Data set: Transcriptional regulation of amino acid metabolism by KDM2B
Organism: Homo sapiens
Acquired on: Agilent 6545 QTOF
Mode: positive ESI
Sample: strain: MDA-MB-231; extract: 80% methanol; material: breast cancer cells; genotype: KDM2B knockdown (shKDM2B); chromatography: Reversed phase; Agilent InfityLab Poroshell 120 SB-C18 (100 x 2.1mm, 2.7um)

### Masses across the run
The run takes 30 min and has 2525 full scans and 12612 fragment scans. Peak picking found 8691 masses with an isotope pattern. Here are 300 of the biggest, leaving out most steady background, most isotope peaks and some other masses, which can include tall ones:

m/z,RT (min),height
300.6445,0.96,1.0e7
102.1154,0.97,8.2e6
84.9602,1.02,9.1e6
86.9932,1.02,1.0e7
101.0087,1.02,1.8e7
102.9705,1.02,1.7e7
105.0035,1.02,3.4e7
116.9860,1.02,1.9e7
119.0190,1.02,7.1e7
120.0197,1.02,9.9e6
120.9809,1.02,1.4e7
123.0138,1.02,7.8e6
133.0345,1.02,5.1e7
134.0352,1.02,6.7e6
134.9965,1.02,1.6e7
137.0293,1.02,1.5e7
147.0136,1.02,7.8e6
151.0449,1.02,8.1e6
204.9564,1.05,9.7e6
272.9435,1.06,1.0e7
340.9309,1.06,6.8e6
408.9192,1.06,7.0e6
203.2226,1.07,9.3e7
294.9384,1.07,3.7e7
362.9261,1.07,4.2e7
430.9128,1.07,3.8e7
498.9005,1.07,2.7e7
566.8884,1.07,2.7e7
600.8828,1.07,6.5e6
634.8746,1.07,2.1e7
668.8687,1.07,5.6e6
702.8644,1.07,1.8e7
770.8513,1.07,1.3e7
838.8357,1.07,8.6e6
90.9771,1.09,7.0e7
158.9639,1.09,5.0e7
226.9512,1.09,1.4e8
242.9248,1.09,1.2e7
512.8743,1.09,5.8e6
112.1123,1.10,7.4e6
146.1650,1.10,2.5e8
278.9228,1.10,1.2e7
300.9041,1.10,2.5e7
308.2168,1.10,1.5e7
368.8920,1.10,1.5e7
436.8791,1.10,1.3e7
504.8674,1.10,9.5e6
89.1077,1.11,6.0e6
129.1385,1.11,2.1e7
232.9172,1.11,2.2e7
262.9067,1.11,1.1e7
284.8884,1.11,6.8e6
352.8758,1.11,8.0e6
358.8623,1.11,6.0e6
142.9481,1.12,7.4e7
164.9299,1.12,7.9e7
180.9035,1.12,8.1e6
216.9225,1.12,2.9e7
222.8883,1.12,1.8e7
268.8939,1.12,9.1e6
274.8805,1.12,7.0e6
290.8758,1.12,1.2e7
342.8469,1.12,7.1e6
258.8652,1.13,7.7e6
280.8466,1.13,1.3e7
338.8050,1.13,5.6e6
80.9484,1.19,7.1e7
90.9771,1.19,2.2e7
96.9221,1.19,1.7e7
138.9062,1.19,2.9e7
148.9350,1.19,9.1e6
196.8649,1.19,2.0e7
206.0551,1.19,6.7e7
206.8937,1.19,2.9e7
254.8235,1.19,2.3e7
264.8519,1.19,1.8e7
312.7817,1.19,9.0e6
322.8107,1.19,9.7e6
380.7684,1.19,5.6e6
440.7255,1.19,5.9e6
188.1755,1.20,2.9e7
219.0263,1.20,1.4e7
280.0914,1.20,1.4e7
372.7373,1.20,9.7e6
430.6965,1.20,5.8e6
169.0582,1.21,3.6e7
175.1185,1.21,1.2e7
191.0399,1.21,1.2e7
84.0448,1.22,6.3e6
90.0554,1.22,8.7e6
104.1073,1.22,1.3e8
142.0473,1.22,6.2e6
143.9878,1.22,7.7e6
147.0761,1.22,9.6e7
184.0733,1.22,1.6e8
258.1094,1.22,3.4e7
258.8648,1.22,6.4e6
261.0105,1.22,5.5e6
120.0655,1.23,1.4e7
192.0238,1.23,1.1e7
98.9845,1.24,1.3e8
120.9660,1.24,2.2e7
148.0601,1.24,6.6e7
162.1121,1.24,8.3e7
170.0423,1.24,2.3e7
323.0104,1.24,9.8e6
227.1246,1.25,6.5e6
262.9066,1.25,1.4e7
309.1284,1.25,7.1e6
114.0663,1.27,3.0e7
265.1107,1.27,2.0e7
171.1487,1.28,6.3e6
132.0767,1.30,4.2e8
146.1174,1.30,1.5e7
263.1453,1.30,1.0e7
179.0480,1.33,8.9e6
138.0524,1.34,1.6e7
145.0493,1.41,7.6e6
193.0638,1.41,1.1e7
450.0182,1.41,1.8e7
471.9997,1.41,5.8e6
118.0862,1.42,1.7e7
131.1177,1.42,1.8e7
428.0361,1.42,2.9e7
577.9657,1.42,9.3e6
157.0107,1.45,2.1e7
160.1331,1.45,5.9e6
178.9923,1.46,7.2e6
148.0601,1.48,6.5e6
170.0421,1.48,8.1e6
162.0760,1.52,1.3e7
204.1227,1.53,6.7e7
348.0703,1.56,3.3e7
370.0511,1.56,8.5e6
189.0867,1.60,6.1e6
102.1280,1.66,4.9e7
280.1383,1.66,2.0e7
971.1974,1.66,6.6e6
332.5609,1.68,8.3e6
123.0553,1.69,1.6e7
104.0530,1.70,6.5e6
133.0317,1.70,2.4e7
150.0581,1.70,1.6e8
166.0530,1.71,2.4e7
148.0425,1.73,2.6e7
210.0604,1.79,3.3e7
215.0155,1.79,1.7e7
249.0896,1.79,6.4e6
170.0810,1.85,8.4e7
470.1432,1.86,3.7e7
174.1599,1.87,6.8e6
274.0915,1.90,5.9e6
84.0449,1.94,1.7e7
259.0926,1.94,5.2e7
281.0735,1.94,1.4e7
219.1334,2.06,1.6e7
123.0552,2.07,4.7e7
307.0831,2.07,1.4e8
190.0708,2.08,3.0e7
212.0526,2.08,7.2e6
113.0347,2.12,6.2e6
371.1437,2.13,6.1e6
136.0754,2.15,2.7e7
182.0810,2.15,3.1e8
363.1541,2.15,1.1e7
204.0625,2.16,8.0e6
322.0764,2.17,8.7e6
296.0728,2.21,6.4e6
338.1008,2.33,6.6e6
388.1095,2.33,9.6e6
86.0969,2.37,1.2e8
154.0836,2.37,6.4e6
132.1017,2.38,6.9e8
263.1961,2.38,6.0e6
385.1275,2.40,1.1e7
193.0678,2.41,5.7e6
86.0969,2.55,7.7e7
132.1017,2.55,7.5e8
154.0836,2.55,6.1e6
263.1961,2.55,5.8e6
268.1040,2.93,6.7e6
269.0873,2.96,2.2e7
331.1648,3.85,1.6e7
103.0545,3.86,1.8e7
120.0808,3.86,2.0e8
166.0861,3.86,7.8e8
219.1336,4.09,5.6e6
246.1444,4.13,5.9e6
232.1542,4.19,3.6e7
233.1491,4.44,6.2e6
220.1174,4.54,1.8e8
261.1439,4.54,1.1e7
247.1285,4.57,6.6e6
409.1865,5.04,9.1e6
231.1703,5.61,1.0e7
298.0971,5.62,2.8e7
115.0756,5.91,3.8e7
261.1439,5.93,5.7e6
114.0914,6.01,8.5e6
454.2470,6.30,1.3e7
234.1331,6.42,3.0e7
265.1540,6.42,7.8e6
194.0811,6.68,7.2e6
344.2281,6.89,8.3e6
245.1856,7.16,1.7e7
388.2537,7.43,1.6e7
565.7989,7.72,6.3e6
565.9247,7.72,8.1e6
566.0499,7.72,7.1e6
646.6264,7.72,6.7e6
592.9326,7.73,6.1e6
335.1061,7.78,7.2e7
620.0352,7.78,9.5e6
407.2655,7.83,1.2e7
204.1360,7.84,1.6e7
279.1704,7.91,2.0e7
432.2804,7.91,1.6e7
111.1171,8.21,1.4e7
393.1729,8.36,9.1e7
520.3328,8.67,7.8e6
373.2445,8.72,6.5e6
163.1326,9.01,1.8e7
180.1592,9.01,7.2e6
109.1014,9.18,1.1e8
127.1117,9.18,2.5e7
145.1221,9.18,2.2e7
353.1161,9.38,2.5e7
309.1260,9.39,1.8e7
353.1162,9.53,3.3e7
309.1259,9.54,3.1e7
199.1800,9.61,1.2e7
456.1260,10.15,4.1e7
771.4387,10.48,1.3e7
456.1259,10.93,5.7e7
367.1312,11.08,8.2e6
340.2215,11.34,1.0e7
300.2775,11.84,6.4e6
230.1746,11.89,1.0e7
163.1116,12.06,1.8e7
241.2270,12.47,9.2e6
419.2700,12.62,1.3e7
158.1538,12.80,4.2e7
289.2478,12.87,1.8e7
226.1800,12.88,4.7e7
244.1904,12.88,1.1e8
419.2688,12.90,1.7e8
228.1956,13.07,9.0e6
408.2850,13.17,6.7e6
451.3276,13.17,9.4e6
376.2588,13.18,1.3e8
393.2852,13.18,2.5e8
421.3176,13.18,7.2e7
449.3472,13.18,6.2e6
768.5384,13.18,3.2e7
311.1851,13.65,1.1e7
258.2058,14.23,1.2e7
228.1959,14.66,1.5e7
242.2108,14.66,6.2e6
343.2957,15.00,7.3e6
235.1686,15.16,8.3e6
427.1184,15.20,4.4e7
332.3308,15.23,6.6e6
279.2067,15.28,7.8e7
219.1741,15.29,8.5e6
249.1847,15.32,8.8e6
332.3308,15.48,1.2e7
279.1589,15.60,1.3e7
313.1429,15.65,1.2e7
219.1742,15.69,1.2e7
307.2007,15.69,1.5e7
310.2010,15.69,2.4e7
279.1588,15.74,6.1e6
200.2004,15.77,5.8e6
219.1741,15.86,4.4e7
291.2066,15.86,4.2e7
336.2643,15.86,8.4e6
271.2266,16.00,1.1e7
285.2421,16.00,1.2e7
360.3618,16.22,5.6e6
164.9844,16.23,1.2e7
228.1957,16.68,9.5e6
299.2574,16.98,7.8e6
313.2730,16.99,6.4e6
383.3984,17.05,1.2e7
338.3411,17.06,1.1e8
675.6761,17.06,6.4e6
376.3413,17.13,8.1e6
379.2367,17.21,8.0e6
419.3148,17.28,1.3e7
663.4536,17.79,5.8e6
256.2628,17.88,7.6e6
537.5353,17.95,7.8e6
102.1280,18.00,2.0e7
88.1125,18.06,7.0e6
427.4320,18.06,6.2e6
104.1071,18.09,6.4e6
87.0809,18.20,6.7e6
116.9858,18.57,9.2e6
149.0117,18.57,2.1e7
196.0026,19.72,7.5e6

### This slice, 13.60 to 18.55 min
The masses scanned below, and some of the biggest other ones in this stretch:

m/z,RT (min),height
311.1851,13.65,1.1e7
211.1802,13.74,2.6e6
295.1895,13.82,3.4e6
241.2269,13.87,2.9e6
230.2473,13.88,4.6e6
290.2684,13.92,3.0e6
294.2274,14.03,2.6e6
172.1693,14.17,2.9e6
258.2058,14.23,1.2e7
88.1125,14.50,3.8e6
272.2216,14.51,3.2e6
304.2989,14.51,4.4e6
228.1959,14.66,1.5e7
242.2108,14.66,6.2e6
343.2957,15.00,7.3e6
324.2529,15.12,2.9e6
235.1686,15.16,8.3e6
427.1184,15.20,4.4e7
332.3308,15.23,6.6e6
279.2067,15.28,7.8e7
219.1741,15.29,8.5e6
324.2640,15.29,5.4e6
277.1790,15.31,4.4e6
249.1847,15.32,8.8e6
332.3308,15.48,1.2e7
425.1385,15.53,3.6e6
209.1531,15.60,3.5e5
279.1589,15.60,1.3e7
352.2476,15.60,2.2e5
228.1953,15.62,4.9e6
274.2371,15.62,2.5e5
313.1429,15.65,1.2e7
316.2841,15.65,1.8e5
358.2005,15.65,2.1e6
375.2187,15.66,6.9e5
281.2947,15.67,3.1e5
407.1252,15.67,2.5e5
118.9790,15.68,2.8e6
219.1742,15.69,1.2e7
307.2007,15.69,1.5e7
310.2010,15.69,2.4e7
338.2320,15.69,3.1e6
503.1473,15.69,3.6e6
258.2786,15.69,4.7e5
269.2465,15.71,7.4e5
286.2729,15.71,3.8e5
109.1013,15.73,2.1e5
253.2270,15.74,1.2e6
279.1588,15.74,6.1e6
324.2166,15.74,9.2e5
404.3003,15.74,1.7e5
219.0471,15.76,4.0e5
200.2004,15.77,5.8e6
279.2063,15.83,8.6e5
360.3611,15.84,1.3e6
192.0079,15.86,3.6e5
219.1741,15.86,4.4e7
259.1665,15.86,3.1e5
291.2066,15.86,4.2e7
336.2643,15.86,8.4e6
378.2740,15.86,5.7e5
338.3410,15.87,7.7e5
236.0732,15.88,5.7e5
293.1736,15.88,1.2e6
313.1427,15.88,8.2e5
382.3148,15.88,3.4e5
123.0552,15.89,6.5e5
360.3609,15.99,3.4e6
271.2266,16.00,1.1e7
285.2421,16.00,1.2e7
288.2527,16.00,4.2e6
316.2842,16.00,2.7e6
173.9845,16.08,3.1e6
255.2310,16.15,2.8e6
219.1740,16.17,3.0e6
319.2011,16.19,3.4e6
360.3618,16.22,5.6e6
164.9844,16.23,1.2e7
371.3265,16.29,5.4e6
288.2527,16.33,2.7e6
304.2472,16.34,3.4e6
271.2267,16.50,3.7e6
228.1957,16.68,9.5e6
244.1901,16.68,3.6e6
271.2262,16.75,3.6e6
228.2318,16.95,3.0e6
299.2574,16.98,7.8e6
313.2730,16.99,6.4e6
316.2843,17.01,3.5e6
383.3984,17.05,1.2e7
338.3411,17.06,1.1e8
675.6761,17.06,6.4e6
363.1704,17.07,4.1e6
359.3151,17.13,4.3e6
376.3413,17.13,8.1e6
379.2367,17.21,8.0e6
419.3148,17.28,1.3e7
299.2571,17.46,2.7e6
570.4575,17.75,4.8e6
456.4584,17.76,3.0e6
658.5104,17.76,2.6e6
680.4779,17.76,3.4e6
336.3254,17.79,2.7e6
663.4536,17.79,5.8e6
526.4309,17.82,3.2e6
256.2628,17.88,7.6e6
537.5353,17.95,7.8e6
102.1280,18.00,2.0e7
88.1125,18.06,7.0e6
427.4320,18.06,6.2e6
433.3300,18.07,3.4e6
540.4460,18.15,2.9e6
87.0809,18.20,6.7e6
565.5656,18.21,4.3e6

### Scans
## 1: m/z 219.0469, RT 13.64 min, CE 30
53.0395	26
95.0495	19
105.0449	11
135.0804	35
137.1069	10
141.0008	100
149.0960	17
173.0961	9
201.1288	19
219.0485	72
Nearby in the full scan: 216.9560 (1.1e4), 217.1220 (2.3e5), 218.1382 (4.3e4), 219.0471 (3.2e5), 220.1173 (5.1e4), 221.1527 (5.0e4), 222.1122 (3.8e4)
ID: Likely Diphenylsulfone, O=S(=O)(c1ccccc1)c1ccccc1 (C12H10O2S, [M+H]+).
Assigned peaks:
219.0485: C12H11O2S+ (precursor)
141.0008: C6H5O2S+ from *S(=O)(=O)c1ccccc1
95.0495: C6H7O+
53.0395: C4H5+
Chance of each structure for C12H10O2S [M+H]+:
87% Diphenylsulfone, O=S(=O)(c1ccccc1)c1ccccc1
13% none of these

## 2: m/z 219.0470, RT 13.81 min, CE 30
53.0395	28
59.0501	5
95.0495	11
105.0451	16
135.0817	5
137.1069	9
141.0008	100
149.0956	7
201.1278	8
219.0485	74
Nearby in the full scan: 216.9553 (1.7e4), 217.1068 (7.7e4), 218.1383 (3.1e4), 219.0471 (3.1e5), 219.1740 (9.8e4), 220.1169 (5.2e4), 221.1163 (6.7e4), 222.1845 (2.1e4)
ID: Best structure, with high confidence: Diphenylsulfone, O=S(=O)(c1ccccc1)c1ccccc1 (C12H10O2S, [M+H]+). Likely class: Benzene and substituted derivatives.
Assigned peaks:
219.0485: C12H11O2S+ (precursor)
141.0008: C6H5O2S+ from *S(=O)(=O)c1ccccc1
95.0495: C6H7O+
53.0395: C4H5+
Chance of each structure for C12H10O2S [M+H]+:
91% Diphenylsulfone, O=S(=O)(c1ccccc1)c1ccccc1
9% none of these

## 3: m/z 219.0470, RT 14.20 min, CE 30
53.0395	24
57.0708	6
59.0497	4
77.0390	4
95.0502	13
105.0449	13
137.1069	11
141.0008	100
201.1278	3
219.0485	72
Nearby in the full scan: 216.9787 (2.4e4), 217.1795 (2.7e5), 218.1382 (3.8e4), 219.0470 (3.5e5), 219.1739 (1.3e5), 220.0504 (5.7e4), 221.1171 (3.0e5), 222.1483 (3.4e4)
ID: Best structure, with high confidence: Diphenylsulfone, O=S(=O)(c1ccccc1)c1ccccc1 (C12H10O2S, [M+H]+).
Assigned peaks:
219.0485: C12H11O2S+ (precursor)
141.0008: C6H5O2S+ from *S(=O)(=O)c1ccccc1
95.0502: C6H7O+
77.0390: C6H5+ phenyl
53.0395: C4H5+
Chance of each structure for C12H10O2S [M+H]+:
92% Diphenylsulfone, O=S(=O)(c1ccccc1)c1ccccc1
8% none of these

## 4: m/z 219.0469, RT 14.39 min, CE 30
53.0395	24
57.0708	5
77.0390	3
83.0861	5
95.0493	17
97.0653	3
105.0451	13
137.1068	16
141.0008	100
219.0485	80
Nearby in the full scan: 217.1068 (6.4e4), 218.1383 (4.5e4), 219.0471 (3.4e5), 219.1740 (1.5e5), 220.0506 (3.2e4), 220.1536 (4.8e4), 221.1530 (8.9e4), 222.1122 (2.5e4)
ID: Best structure, with high confidence: Diphenylsulfone, O=S(=O)(c1ccccc1)c1ccccc1 (C12H10O2S, [M+H]+). Likely class: Benzene and substituted derivatives.
Assigned peaks:
219.0485: C12H11O2S+ (precursor)
141.0008: C6H5O2S+ from *S(=O)(=O)c1ccccc1
95.0493: C6H7O+
53.0395: C4H5+
Chance of each structure for C12H10O2S [M+H]+:
91% Diphenylsulfone, O=S(=O)(c1ccccc1)c1ccccc1
9% none of these

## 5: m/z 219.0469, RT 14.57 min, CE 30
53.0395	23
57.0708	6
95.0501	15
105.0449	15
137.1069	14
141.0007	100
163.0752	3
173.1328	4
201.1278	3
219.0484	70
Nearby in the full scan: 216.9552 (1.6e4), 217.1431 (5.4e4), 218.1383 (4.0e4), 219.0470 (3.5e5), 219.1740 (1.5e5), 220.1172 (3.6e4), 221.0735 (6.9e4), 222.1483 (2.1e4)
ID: Best structure, with high confidence: Diphenylsulfone, O=S(=O)(c1ccccc1)c1ccccc1 (C12H10O2S, [M+H]+). Likely class: Benzene and substituted derivatives.
Assigned peaks:
219.0484: C12H11O2S+ (precursor)
141.0007: C6H5O2S+ from *S(=O)(=O)c1ccccc1
95.0501: C6H7O+
53.0395: C4H5+
Chance of each structure for C12H10O2S [M+H]+:
91% Diphenylsulfone, O=S(=O)(c1ccccc1)c1ccccc1
9% none of these

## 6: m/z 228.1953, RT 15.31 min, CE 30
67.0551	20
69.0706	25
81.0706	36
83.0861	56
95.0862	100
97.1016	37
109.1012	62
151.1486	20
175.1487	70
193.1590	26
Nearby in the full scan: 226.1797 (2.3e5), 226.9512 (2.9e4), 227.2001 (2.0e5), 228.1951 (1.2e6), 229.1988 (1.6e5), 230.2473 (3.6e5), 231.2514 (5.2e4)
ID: The ion is C13H26NO2+. Likely class: Fatty Acyls.
Assigned peaks:
193.1590: C13H21O+ (H2O + NH3 lost)
175.1487: C13H19+ (2 H2O + NH3 lost)
151.1486: C11H19+ (C2H7NO2 lost)
109.1012: C8H13+
97.1016: C7H13+
95.0862: C7H11+
83.0861: C6H11+
81.0706: C6H9+
69.0706: C5H9+
67.0551: C5H7+

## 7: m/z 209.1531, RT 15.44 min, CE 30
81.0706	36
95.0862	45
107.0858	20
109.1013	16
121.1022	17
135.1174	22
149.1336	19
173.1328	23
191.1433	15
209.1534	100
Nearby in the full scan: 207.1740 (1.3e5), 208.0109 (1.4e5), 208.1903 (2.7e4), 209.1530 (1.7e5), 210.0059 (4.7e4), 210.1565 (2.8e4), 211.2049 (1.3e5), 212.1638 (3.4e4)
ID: The ion is C13H21O2+. Possibly formed in the source.
Assigned peaks:
209.1534: C13H21O2+ (precursor)
191.1433: C13H19O+ (H2O lost)
173.1328: C13H17+ (2 H2O lost)
149.1336: C11H17+ (C2H4O2 lost)
135.1174: C10H15+ (C3H6O2 lost)
121.1022: C9H13+ (C4H8O2 lost)
109.1013: C8H13+
107.0858: C8H11+
95.0862: C7H11+
81.0706: C6H9+

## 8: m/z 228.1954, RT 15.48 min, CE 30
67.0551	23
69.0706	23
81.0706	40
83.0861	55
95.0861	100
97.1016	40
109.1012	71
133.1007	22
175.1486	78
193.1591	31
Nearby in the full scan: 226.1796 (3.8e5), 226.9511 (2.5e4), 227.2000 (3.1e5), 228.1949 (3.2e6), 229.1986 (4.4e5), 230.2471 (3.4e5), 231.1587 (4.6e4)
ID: The ion is C13H26NO2+. Likely class: Fatty Acyls.
Assigned peaks:
193.1591: C13H21O+ (H2O + NH3 lost)
175.1486: C13H19+ (2 H2O + NH3 lost)
133.1007: C10H13+
109.1012: C8H13+
97.1016: C7H13+
95.0861: C7H11+
83.0861: C6H11+
81.0706: C6H9+
69.0706: C5H9+
67.0551: C5H7+

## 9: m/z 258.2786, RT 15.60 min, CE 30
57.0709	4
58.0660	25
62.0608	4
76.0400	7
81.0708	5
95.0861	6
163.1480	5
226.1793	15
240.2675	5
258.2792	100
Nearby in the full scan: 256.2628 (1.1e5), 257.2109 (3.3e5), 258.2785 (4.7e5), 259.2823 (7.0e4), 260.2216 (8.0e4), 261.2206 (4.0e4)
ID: The ion is C16H36NO+.
Assigned peaks:
258.2792: C16H36NO+ (precursor)
95.0861: C7H11+
81.0708: C6H9+
62.0608: C2H8NO+
58.0660: C3H8N+
57.0709: C4H9+

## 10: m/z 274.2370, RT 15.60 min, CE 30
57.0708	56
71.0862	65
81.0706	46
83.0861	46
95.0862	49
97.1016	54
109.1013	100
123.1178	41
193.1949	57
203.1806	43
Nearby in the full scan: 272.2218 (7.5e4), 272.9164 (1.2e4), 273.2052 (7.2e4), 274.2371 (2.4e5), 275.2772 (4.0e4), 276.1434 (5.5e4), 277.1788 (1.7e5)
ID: The ion is C15H32NO3+.
Assigned peaks:
203.1806: C15H23+
193.1949: C14H25+
123.1178: C9H15+
109.1013: C8H13+
97.1016: C7H13+
95.0862: C7H11+
83.0861: C6H11+
81.0706: C6H9+
71.0862: C5H11+
57.0708: C4H9+

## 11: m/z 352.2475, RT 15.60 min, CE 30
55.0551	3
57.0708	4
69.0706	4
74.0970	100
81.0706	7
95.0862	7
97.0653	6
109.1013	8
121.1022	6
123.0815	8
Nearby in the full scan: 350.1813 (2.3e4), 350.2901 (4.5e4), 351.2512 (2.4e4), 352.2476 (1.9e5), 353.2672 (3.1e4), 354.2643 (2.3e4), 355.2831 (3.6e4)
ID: The ion is C20H34NO4+.
Assigned peaks:
123.0815: C8H11O+
121.1022: C9H13+
109.1013: C8H13+
97.0653: C6H9O+
95.0862: C7H11+
81.0706: C6H9+
74.0970: C4H12N+
57.0708: C4H9+

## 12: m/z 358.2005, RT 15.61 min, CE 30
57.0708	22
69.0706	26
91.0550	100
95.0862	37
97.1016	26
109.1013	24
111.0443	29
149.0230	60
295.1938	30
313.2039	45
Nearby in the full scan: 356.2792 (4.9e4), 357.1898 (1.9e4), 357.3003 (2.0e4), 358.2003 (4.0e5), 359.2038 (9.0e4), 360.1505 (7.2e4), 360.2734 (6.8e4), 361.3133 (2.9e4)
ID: The ion is C21H28NO4+.
Assigned peaks:
313.2039: C20H27NO2+•
295.1938: C20H25NO+•
149.0230: C8H5O3+
111.0443: C6H7O2+
109.1013: C8H13+
97.1016: C7H13+
95.0862: C7H11+
91.0550: C7H7+
69.0706: C5H9+
57.0708: C4H9+

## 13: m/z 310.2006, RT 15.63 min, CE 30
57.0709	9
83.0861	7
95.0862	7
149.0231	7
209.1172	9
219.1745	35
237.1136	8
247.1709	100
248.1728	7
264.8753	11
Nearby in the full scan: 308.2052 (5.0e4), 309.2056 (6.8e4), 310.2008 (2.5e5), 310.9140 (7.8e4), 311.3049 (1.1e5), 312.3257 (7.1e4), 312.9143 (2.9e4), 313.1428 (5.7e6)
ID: Ion C17H28NO4+, likely [M+NH4]+ of C17H24O4; structure open.
Assigned peaks:
247.1709: C16H23O2+ (CH5NO2 lost)
237.1136: C13H17O4+ (C4H11N lost)
219.1745: C15H23O+ (C2H5NO3 lost)
209.1172: C12H17O3+
149.0231: C8H5O3+
95.0862: C7H11+
83.0861: C6H11+
57.0709: C4H9+

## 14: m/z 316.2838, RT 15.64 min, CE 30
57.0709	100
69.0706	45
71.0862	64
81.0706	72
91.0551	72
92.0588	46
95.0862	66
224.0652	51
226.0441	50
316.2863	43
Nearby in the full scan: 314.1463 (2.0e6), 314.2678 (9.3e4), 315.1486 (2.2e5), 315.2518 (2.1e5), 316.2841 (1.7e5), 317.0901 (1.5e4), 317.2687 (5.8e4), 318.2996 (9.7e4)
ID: The ion is C18H38NO3+.
Assigned peaks:
316.2863: C18H38NO3+ (precursor)
95.0862: C7H11+
91.0551: C7H7+
81.0706: C6H9+
71.0862: C5H11+
69.0706: C5H9+
57.0709: C4H9+

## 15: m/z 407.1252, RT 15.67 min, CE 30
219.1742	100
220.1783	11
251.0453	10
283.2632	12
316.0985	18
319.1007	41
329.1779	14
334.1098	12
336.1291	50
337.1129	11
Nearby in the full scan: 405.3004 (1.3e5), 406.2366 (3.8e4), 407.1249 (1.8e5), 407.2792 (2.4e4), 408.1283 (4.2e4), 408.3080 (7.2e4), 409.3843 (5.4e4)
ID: Not annotated.

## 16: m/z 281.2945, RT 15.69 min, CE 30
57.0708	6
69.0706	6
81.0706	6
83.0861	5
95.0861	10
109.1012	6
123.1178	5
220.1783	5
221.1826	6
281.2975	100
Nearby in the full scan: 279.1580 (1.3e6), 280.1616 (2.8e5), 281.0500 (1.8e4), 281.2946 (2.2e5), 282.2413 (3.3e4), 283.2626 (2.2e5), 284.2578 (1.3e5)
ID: The ion is C18H37N2+. Possibly formed in the source.
Assigned peaks:
281.2975: C18H37N2+ (precursor)
123.1178: C9H15+
109.1012: C8H13+
95.0861: C7H11+
83.0861: C6H11+
81.0706: C6H9+
69.0706: C5H9+
57.0708: C4H9+

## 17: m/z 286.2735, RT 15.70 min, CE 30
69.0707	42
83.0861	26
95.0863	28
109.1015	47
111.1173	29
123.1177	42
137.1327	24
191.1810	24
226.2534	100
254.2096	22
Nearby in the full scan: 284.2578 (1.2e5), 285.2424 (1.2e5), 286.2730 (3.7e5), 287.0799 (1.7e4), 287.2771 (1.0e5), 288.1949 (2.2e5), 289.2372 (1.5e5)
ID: The ion is C17H36NO2+.
Assigned peaks:
226.2534: C15H32N+ (C2H4O2 lost)
191.1810: C14H23+
137.1327: C10H17+
123.1177: C9H15+
111.1173: C8H15+
109.1015: C8H13+
95.0863: C7H11+
83.0861: C6H11+
69.0707: C5H9+

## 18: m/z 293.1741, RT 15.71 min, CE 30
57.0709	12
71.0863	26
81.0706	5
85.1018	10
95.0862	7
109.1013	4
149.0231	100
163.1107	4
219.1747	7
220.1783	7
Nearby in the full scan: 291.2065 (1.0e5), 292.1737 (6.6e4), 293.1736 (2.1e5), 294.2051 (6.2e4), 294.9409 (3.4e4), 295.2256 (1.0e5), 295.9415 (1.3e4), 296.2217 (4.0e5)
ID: Ion C17H25O4+, likely [M+H]+ of C17H24O4; structure open. Likely class: Benzene and substituted derivatives.
Assigned peaks:
219.1747: C15H23O+ (C2H2O3 lost)
149.0231: C8H5O3+
109.1013: C8H13+
95.0862: C7H11+
85.1018: C6H13+
81.0706: C6H9+
71.0863: C5H11+
57.0709: C4H9+
Chance of each structure for C17H24O4 [M+H]+:
18% monoisononyl phthalate, CC(C)CCCCCCOC(=O)c1ccccc1C(=O)O
17% 2-nonoxycarbonylbenzoic acid, CCCCCCCCCOC(=O)c1ccccc1C(=O)O
65% none of these

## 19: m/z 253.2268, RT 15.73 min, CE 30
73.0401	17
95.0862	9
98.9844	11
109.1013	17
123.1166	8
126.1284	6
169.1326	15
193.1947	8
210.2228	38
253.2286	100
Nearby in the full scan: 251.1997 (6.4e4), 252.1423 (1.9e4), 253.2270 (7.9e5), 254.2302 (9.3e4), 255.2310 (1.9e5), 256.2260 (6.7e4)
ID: The ion is C15H29N2O+. Another ion of the same compound would help confirm this.
Assigned peaks:
253.2286: C15H29N2O+ (precursor)
210.2228: C14H28N+ (HNCO lost)
126.1284: C8H16N+
123.1166: C9H15+
109.1013: C8H13+
95.0862: C7H11+
73.0401: C2H5N2O+

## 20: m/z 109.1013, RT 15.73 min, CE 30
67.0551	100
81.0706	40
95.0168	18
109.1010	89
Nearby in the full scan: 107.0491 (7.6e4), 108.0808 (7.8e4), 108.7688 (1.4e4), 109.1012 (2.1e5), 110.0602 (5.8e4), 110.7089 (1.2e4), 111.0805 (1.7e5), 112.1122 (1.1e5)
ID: Best ion formula, uncertain: C8H13+. Possibly formed in the source.
Assigned peaks:
109.1010: C8H13+ (precursor)
81.0706: C6H9+ (C2H4 lost)
67.0551: C5H7+ (C3H6 lost)

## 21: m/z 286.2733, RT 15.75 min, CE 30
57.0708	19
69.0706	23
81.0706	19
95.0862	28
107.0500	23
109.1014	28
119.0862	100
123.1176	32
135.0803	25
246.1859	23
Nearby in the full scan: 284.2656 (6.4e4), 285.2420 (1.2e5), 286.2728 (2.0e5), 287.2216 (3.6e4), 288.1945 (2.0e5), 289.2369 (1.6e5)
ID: Ion C17H36NO2+, likely [M+NH4]+ of C17H32O2; structure open.
Assigned peaks:
123.1176: C9H15+
119.0862: C9H11+
109.1014: C8H13+
95.0862: C7H11+
81.0706: C6H9+
69.0706: C5H9+
57.0708: C4H9+

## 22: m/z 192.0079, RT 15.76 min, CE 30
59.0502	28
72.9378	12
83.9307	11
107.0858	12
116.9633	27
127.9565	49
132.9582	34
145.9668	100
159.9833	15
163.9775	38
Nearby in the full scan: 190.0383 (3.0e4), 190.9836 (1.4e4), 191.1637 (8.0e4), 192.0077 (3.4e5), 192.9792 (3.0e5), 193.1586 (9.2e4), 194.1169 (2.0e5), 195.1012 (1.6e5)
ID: Reads as inorganic or metal-containing ion.

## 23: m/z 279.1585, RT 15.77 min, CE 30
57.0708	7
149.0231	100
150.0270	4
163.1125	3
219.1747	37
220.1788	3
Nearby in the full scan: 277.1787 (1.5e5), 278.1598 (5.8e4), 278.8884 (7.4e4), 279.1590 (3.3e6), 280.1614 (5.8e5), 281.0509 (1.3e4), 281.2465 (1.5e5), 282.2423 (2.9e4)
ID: [M+H]+ of C16H22O4; probably Dibutyl phthalate, CCCCOC(=O)c1ccccc1C(=O)OCCCC or a near isomer. Likely class: Benzene and substituted derivatives.
Assigned peaks:
149.0231: C8H5O3+
57.0708: C4H9+

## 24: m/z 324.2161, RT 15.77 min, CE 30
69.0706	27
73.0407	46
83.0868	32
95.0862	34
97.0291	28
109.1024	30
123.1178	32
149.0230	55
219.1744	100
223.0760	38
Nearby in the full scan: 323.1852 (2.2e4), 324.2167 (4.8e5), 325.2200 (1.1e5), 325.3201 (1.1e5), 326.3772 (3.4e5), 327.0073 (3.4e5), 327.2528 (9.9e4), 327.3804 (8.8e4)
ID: Best ion formula, uncertain: C18H30NO4+.
Assigned peaks:
219.1744: C15H23O+
149.0230: C8H5O3+
123.1178: C9H15+
109.1024: C8H13+
97.0291: C5H5O2+
95.0862: C7H11+
83.0868: C6H11+
69.0706: C5H9+

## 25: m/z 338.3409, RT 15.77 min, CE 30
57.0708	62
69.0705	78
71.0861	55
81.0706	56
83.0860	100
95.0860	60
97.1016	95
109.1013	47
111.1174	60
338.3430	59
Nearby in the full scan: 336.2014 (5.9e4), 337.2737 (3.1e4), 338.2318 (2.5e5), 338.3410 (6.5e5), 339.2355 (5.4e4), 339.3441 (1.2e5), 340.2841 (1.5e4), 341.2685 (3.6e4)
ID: Ion C22H44NO+, likely [M+H]+ of C22H43NO; structure open. Likely class: Fatty Acyls.
Assigned peaks:
338.3430: C22H44NO+ (precursor)
111.1174: C8H15+
109.1013: C8H13+
97.1016: C7H13+
95.0860: C7H11+
83.0860: C6H11+
81.0706: C6H9+
71.0861: C5H11+
69.0705: C5H9+
57.0708: C4H9+

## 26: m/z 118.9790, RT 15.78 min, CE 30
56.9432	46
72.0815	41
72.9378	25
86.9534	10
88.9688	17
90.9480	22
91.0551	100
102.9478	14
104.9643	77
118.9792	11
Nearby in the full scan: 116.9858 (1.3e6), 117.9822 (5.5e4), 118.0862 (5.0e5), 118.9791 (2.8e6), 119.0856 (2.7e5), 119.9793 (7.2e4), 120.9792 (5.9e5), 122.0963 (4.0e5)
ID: Reads as inorganic or metal-containing ion.

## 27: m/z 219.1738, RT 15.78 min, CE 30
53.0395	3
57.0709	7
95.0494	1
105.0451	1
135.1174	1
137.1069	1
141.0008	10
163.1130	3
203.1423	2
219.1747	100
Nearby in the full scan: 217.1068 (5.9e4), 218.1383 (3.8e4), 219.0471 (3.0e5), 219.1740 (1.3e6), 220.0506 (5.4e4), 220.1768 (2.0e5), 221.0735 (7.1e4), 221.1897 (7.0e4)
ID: Best ion formula, uncertain: C15H23O+. Possibly formed in the source.
Assigned peaks:
219.1747: C15H23O+ (precursor)
163.1130: C11H15O+ (C4H8 lost)
135.1174: C10H15+ (C5H8O lost)
95.0494: C6H7O+
57.0709: C4H9+
53.0395: C4H5+

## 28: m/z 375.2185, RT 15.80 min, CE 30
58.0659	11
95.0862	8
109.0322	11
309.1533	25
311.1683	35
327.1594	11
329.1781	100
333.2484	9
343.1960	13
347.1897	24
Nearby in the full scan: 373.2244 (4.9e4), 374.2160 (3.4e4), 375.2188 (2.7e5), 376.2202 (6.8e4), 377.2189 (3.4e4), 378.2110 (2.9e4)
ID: Precursor loses C2H4 to 347.1897, C2H6O to 329.1781. Fragments with one fitting formula: 95.0862 C7H11+.

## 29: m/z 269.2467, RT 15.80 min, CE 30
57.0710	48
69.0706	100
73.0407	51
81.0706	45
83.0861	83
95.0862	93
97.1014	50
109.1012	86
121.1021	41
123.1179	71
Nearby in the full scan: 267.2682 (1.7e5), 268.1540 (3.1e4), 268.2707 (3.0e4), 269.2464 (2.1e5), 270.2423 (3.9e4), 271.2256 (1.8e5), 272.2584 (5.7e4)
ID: Elutes with scan 21, and together they fit one molecule, C17H32O2, as [M+NH4]+ there and [M+H]+ here. So this ion is probably C17H33O2+.
Assigned peaks:
123.1179: C9H15+
121.1021: C9H13+
109.1012: C8H13+
97.1014: C7H13+
95.0862: C7H11+
83.0861: C6H11+
81.0706: C6H9+
69.0706: C5H9+
57.0710: C4H9+

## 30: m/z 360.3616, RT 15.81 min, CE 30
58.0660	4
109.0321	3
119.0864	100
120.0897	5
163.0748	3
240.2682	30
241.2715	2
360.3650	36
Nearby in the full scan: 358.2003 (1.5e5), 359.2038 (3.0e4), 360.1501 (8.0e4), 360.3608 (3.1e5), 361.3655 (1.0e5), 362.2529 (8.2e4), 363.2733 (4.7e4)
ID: Best ion formula, uncertain: C25H46N+. The call may need more than this one scan.
Assigned peaks:
360.3650: C25H46N+ (precursor)
119.0864: C9H11+
Chance of each structure for C25H46N [M]+:
53% Cetalkonium, CCCCCCCCCCCCCCCC[N+](C)(C)Cc1ccccc1
47% none of these

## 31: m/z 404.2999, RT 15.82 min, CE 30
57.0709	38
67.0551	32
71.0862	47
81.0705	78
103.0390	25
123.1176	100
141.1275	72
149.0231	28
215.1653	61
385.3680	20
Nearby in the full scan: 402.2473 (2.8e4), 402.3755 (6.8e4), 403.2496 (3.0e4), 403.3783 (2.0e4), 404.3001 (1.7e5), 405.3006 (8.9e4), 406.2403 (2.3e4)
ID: Ion C21H42NO6+, likely [M+NH4]+ of C21H38O6; structure open.
Assigned peaks:
215.1653: C12H23O3+
149.0231: C8H5O3+
141.1275: C9H17O+
123.1176: C9H15+
103.0390: C4H7O3+
81.0705: C6H9+
71.0862: C5H11+
67.0551: C5H7+
57.0709: C4H9+

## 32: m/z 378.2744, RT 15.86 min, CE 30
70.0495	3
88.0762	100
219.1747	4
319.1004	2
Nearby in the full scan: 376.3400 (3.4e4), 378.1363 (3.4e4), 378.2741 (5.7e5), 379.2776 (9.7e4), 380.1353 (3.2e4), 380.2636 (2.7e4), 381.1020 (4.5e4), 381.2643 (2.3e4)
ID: Ion C21H36N3O3+; neutral C21H35N3O3, RDBE 6; structure open.
Assigned peaks:
219.1747: C15H23O+
88.0762: C4H10NO+

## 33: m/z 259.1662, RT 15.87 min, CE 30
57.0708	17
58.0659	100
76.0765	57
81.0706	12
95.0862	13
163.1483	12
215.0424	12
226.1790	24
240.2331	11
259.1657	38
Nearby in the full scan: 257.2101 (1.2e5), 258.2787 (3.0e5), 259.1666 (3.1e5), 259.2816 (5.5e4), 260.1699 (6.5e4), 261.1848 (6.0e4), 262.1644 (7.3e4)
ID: Fragments with one fitting formula: 163.1483 C12H19+, 95.0862 C7H11+, 81.0706 C6H9+.

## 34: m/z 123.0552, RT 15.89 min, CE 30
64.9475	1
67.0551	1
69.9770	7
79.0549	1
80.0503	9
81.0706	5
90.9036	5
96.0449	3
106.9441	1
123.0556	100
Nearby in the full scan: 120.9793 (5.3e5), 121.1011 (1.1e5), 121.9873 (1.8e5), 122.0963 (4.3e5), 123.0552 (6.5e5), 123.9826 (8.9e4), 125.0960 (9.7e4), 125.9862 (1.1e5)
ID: Likely Nicotinamide, NC(=O)c1cccnc1 (C6H6N2O, [M+H]+).

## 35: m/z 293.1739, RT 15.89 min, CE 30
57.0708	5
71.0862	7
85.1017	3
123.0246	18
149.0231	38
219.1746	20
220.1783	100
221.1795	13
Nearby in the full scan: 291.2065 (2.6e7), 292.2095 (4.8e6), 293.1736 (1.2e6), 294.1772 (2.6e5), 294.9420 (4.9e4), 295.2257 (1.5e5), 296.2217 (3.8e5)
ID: The ion is C17H25O4+. A better scan would help confirm this. Much of the strong signal is not assigned to this ion.

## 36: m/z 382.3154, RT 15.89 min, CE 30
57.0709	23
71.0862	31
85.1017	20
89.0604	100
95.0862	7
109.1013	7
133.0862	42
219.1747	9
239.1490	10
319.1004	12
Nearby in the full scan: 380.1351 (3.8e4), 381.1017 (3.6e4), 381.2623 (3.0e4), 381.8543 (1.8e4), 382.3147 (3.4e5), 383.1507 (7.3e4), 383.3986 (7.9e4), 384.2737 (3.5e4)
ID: Tentatively 3,6,9,12,15-Pentaoxatetracosan-1-ol, CCCCCCCCCOCCOCCOCCOCCOCCO or a related isomer (C19H40O6, [M+NH4]+).
Assigned peaks:
239.1490: C10H23O6+
133.0862: C6H13O3+
109.1013: C8H13+
95.0862: C7H11+
89.0604: C4H9O2+
85.1017: C6H13+
71.0862: C5H11+
57.0709: C4H9+
Chance of each structure for C19H40O6 [M+NH4]+:
37% 3,6,9,12,15-Pentaoxatetracosan-1-ol, CCCCCCCCCOCCOCCOCCOCCOCCO
7% CCC(C)CCCCCOCCOCCOCCOCCOCCO
7% CCCCCCC(C)COCCOCCOCCOCCOCCO
5% CCCC(C)CCCCOCCOCCOCCOCCOCCO
5% CCCCCC(C)CCOCCOCCOCCOCCOCCO
39% none of these

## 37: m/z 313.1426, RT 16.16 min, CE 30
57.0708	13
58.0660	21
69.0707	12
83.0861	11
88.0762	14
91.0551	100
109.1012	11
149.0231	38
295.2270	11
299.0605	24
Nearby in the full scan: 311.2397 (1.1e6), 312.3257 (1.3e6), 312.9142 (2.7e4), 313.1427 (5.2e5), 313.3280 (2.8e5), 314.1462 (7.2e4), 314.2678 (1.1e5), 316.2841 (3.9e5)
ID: Tentatively Benzyl butyl phthalate, CCCCOC(=O)c1ccccc1C(=O)OCc1ccccc1 or a related isomer (C19H20O4, [M+H]+).
Assigned peaks:
149.0231: C8H5O3+
109.1012: C8H13+
91.0551: C7H7+
83.0861: C6H11+
69.0707: C5H9+
57.0708: C4H9+

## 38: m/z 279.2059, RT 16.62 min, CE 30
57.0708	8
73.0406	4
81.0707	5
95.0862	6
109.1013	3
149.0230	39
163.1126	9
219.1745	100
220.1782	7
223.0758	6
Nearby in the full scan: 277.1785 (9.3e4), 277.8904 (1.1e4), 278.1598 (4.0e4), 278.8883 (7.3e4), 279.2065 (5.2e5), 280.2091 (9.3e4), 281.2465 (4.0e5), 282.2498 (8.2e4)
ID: Ion C16H27N2O2+, likely [M+H]+ of C16H26N2O2; structure open. Likely class: Benzene and substituted derivatives.
Assigned peaks:
219.1745: C15H23O+ (CH4N2O lost)
163.1126: C11H15O+
95.0862: C7H11+
81.0707: C6H9+
73.0406: C2H5N2O+
57.0708: C4H9+
Chance of each structure for C16H26N2O2 [M+H]+:
26% (3,5-ditert-butyl-4-hydroxyphenyl)methylurea, CC(C)(C)c1cc(CNC(N)=O)cc(C(C)(C)C)c1O
12% CN(Cc1cc(C(C)(C)C)c(O)c(C(C)(C)C)c1)N=O (in silico)
62% none of these

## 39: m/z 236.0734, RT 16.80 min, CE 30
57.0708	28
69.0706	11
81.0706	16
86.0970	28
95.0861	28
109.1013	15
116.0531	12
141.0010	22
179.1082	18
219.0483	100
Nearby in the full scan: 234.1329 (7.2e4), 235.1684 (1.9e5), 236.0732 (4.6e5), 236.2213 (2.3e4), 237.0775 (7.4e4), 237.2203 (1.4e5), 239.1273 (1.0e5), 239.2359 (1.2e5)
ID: Best ion formula, uncertain: C12H14NO2S+.
Assigned peaks:
219.0483: C12H11O2S+ (NH3 lost)
141.0010: C6H5O2S+ (C6H9N lost)
95.0861: C7H11+
81.0706: C6H9+
69.0706: C5H9+
57.0708: C4H9+

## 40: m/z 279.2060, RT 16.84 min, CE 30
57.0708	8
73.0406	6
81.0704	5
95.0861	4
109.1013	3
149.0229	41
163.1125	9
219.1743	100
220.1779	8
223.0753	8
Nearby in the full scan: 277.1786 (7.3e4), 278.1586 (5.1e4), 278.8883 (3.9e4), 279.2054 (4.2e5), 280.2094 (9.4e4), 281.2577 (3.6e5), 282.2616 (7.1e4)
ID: Ion C16H27N2O2+, likely [M+H]+ of C16H26N2O2; structure open. Likely class: Benzene and substituted derivatives.
Assigned peaks:
219.1743: C15H23O+ (CH4N2O lost)
163.1125: C11H15O+
95.0861: C7H11+
81.0704: C6H9+
73.0406: C2H5N2O+
57.0708: C4H9+
Chance of each structure for C16H26N2O2 [M+H]+:
26% (3,5-ditert-butyl-4-hydroxyphenyl)methylurea, CC(C)(C)c1cc(CNC(N)=O)cc(C(C)(C)C)c1O
12% CN(Cc1cc(C(C)(C)C)c(O)c(C(C)(C)C)c1)N=O (in silico)
62% none of these

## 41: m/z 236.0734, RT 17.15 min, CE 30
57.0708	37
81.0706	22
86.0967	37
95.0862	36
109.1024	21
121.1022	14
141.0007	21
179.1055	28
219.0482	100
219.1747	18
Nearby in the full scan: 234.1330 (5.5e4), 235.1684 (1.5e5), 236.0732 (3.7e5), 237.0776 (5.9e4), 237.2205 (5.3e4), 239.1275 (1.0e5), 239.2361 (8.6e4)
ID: Best ion formula, uncertain: C12H14NO2S+.
Assigned peaks:
219.0482: C12H11O2S+ (NH3 lost)
141.0007: C6H5O2S+ (C6H9N lost)
121.1022: C9H13+
95.0862: C7H11+
81.0706: C6H9+
57.0708: C4H9+
Chance of each structure for C12H10O2S [M+NH4]+:
48% Diphenylsulfone, O=S(=O)(c1ccccc1)c1ccccc1
52% none of these

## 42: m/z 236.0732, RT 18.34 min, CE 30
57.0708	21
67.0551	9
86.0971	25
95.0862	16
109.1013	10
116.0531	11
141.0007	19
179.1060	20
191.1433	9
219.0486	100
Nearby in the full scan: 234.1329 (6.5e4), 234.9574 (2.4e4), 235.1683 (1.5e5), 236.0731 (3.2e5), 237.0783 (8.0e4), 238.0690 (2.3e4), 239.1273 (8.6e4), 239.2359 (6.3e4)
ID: Tentatively Diphenylsulfone, O=S(=O)(c1ccccc1)c1ccccc1 or a related isomer (C12H10O2S, [M+NH4]+).
Assigned peaks:
219.0486: C12H11O2S+ (NH3 lost)
141.0007: C6H5O2S+ (C6H9N lost)
95.0862: C7H11+
67.0551: C5H7+
57.0708: C4H9+
Chance of each structure for C12H10O2S [M+NH4]+:
31% Diphenylsulfone, O=S(=O)(c1ccccc1)c1ccccc1
69% none of these

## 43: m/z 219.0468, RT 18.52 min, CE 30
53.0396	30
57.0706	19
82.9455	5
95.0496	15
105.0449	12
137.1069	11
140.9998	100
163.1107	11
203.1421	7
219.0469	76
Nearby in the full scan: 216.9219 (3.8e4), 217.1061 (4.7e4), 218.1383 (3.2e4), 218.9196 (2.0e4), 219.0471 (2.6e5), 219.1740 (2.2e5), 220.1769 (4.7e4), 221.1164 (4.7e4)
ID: Best ion formula, uncertain: C12H11O2S+. Another ion of the same compound would help confirm this.

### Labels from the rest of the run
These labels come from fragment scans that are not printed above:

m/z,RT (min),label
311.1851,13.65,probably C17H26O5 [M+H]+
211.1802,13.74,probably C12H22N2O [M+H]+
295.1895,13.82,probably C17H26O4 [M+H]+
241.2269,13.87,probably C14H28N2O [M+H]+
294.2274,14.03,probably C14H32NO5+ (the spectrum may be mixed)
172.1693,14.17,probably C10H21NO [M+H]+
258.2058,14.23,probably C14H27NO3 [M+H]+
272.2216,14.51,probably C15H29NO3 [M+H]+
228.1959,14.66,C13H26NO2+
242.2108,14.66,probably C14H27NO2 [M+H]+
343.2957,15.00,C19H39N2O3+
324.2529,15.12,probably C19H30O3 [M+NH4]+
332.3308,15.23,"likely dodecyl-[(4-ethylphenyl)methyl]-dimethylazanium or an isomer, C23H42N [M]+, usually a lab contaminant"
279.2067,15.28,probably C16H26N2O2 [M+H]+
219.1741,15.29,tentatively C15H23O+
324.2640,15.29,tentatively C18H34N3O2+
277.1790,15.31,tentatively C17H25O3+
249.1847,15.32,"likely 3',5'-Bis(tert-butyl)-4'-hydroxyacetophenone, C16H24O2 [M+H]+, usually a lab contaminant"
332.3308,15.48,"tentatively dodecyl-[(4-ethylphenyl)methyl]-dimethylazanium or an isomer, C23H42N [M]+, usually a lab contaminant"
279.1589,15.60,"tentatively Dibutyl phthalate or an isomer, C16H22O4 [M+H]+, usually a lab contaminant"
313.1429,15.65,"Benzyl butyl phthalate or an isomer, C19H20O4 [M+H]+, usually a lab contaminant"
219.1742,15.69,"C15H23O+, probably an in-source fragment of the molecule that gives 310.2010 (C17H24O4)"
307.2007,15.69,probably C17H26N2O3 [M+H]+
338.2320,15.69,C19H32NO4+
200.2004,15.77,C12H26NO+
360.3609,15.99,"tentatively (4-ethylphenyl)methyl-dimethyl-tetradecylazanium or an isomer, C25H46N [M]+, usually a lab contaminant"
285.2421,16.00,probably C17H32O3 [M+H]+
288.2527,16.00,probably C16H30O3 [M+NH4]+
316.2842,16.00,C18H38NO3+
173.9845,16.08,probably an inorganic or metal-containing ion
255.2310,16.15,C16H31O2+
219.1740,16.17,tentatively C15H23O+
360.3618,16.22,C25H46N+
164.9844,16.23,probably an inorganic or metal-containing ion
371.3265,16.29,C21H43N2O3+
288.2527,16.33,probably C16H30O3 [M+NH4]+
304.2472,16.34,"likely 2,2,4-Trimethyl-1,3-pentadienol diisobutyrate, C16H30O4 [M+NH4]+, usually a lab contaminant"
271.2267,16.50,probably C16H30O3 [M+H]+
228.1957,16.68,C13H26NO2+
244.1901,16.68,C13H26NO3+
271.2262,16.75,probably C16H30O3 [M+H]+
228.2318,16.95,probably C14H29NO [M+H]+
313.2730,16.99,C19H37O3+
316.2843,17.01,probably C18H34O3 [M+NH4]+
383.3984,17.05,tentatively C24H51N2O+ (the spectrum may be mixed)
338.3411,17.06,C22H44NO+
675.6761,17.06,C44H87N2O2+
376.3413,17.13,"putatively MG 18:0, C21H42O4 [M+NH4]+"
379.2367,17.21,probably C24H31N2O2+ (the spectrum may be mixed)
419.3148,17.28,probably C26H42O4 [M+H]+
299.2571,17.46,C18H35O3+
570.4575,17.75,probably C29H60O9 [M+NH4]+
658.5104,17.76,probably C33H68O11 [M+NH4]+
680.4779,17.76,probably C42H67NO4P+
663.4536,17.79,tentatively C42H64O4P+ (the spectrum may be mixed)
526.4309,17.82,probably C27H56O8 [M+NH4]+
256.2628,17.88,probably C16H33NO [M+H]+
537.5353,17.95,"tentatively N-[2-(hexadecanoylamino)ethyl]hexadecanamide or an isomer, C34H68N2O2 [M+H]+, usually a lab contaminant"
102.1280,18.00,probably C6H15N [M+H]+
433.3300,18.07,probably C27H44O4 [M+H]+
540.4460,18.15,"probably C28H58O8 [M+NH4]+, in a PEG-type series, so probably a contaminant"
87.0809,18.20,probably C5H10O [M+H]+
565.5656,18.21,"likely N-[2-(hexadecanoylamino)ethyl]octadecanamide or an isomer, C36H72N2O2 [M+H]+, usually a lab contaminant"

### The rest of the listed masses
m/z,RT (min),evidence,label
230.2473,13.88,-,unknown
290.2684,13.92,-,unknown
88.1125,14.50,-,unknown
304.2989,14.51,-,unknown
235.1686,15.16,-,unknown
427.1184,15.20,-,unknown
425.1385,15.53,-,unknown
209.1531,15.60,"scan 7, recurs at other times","C13H21O2+ (perhaps background, or a peak's tail)"
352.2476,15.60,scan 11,C20H34NO4+
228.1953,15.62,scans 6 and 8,C13H26NO2+
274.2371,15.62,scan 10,C15H32NO3+
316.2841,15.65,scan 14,C18H38NO3+
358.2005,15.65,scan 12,C21H28NO4+
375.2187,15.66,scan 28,unknown
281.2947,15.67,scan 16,probably C18H37N2+
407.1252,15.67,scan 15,unknown
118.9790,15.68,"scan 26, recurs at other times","probably an inorganic or metal-containing ion (perhaps background, or a peak's tail)"
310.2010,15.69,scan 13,probably C17H24O4 [M+NH4]+
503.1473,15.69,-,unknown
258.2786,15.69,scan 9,C16H36NO+
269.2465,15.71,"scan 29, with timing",probably [M+H]+ of the molecule that gives 286.2729 (C17H32O2)
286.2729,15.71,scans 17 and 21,probably C17H32O2 [M+NH4]+
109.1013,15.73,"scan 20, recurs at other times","tentatively C8H13+ (perhaps background, or a peak's tail)"
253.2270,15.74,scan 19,probably C15H29N2O+
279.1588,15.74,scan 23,"likely Dibutyl phthalate or an isomer, C16H22O4 [M+H]+, usually a lab contaminant"
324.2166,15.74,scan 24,tentatively C18H30NO4+
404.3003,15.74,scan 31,probably C21H38O6 [M+NH4]+
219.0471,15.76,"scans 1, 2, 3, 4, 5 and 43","likely Diphenylsulfone, C12H10O2S [M+H]+, usually a lab contaminant"
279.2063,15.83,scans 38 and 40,probably C16H26N2O2 [M+H]+
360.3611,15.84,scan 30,tentatively C25H46N+
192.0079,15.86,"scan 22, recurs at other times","probably an inorganic or metal-containing ion (perhaps background, or a peak's tail)"
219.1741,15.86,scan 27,tentatively C15H23O+
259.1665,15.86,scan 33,unknown
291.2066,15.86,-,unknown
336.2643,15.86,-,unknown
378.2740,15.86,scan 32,C21H36N3O3+
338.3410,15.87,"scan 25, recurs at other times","probably C22H43NO [M+H]+ (perhaps background, or a peak's tail)"
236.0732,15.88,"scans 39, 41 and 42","tentatively Diphenylsulfone or an isomer, C12H10O2S [M+NH4]+, usually a lab contaminant"
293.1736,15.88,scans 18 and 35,probably C17H24O4 [M+H]+
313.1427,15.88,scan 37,"tentatively Benzyl butyl phthalate or an isomer, C19H20O4 [M+H]+, usually a lab contaminant"
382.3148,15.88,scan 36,"tentatively 3,6,9,12,15-Pentaoxatetracosan-1-ol or an isomer, C19H40O6 [M+NH4]+, usually a lab contaminant"
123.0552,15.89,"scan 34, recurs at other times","likely Nicotinamide, C6H6N2O [M+H]+ (perhaps background, or a peak's tail)"
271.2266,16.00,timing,probably [M+H]+ of the molecule that gives 288.2527 (C16H30O3)
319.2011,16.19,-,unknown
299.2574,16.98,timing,probably [M+H]+ of the molecule that gives 316.2843 (C18H34O3)
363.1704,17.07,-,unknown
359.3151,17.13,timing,probably [M+H]+ of the molecule that gives 376.3413 (putatively MG 18:0)
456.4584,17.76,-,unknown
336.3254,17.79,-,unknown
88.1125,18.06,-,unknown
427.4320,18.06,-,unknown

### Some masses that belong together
- At 15.69 min, 2 masses probably come from one molecule, C17H24O4: 310.2010 [M+NH4]+ and 219.1742 fragment.
- At 15.71 min, 2 masses probably come from one molecule, C17H32O2: 286.2729 [M+NH4]+ and 269.2465 [M+H]+.
- At 16.00 min, 2 masses probably come from one molecule, C16H30O3: 288.2527 [M+NH4]+ and 271.2266 [M+H]+.
- At 17.01 min, 2 masses probably come from one molecule, C18H34O3: 316.2843 [M+NH4]+ and 299.2574 [M+H]+.
- At 17.13 min, 2 masses probably come from one molecule, putatively MG 18:0 (C21H42O4): 376.3413 [M+NH4]+ and 359.3151 [M+H]+.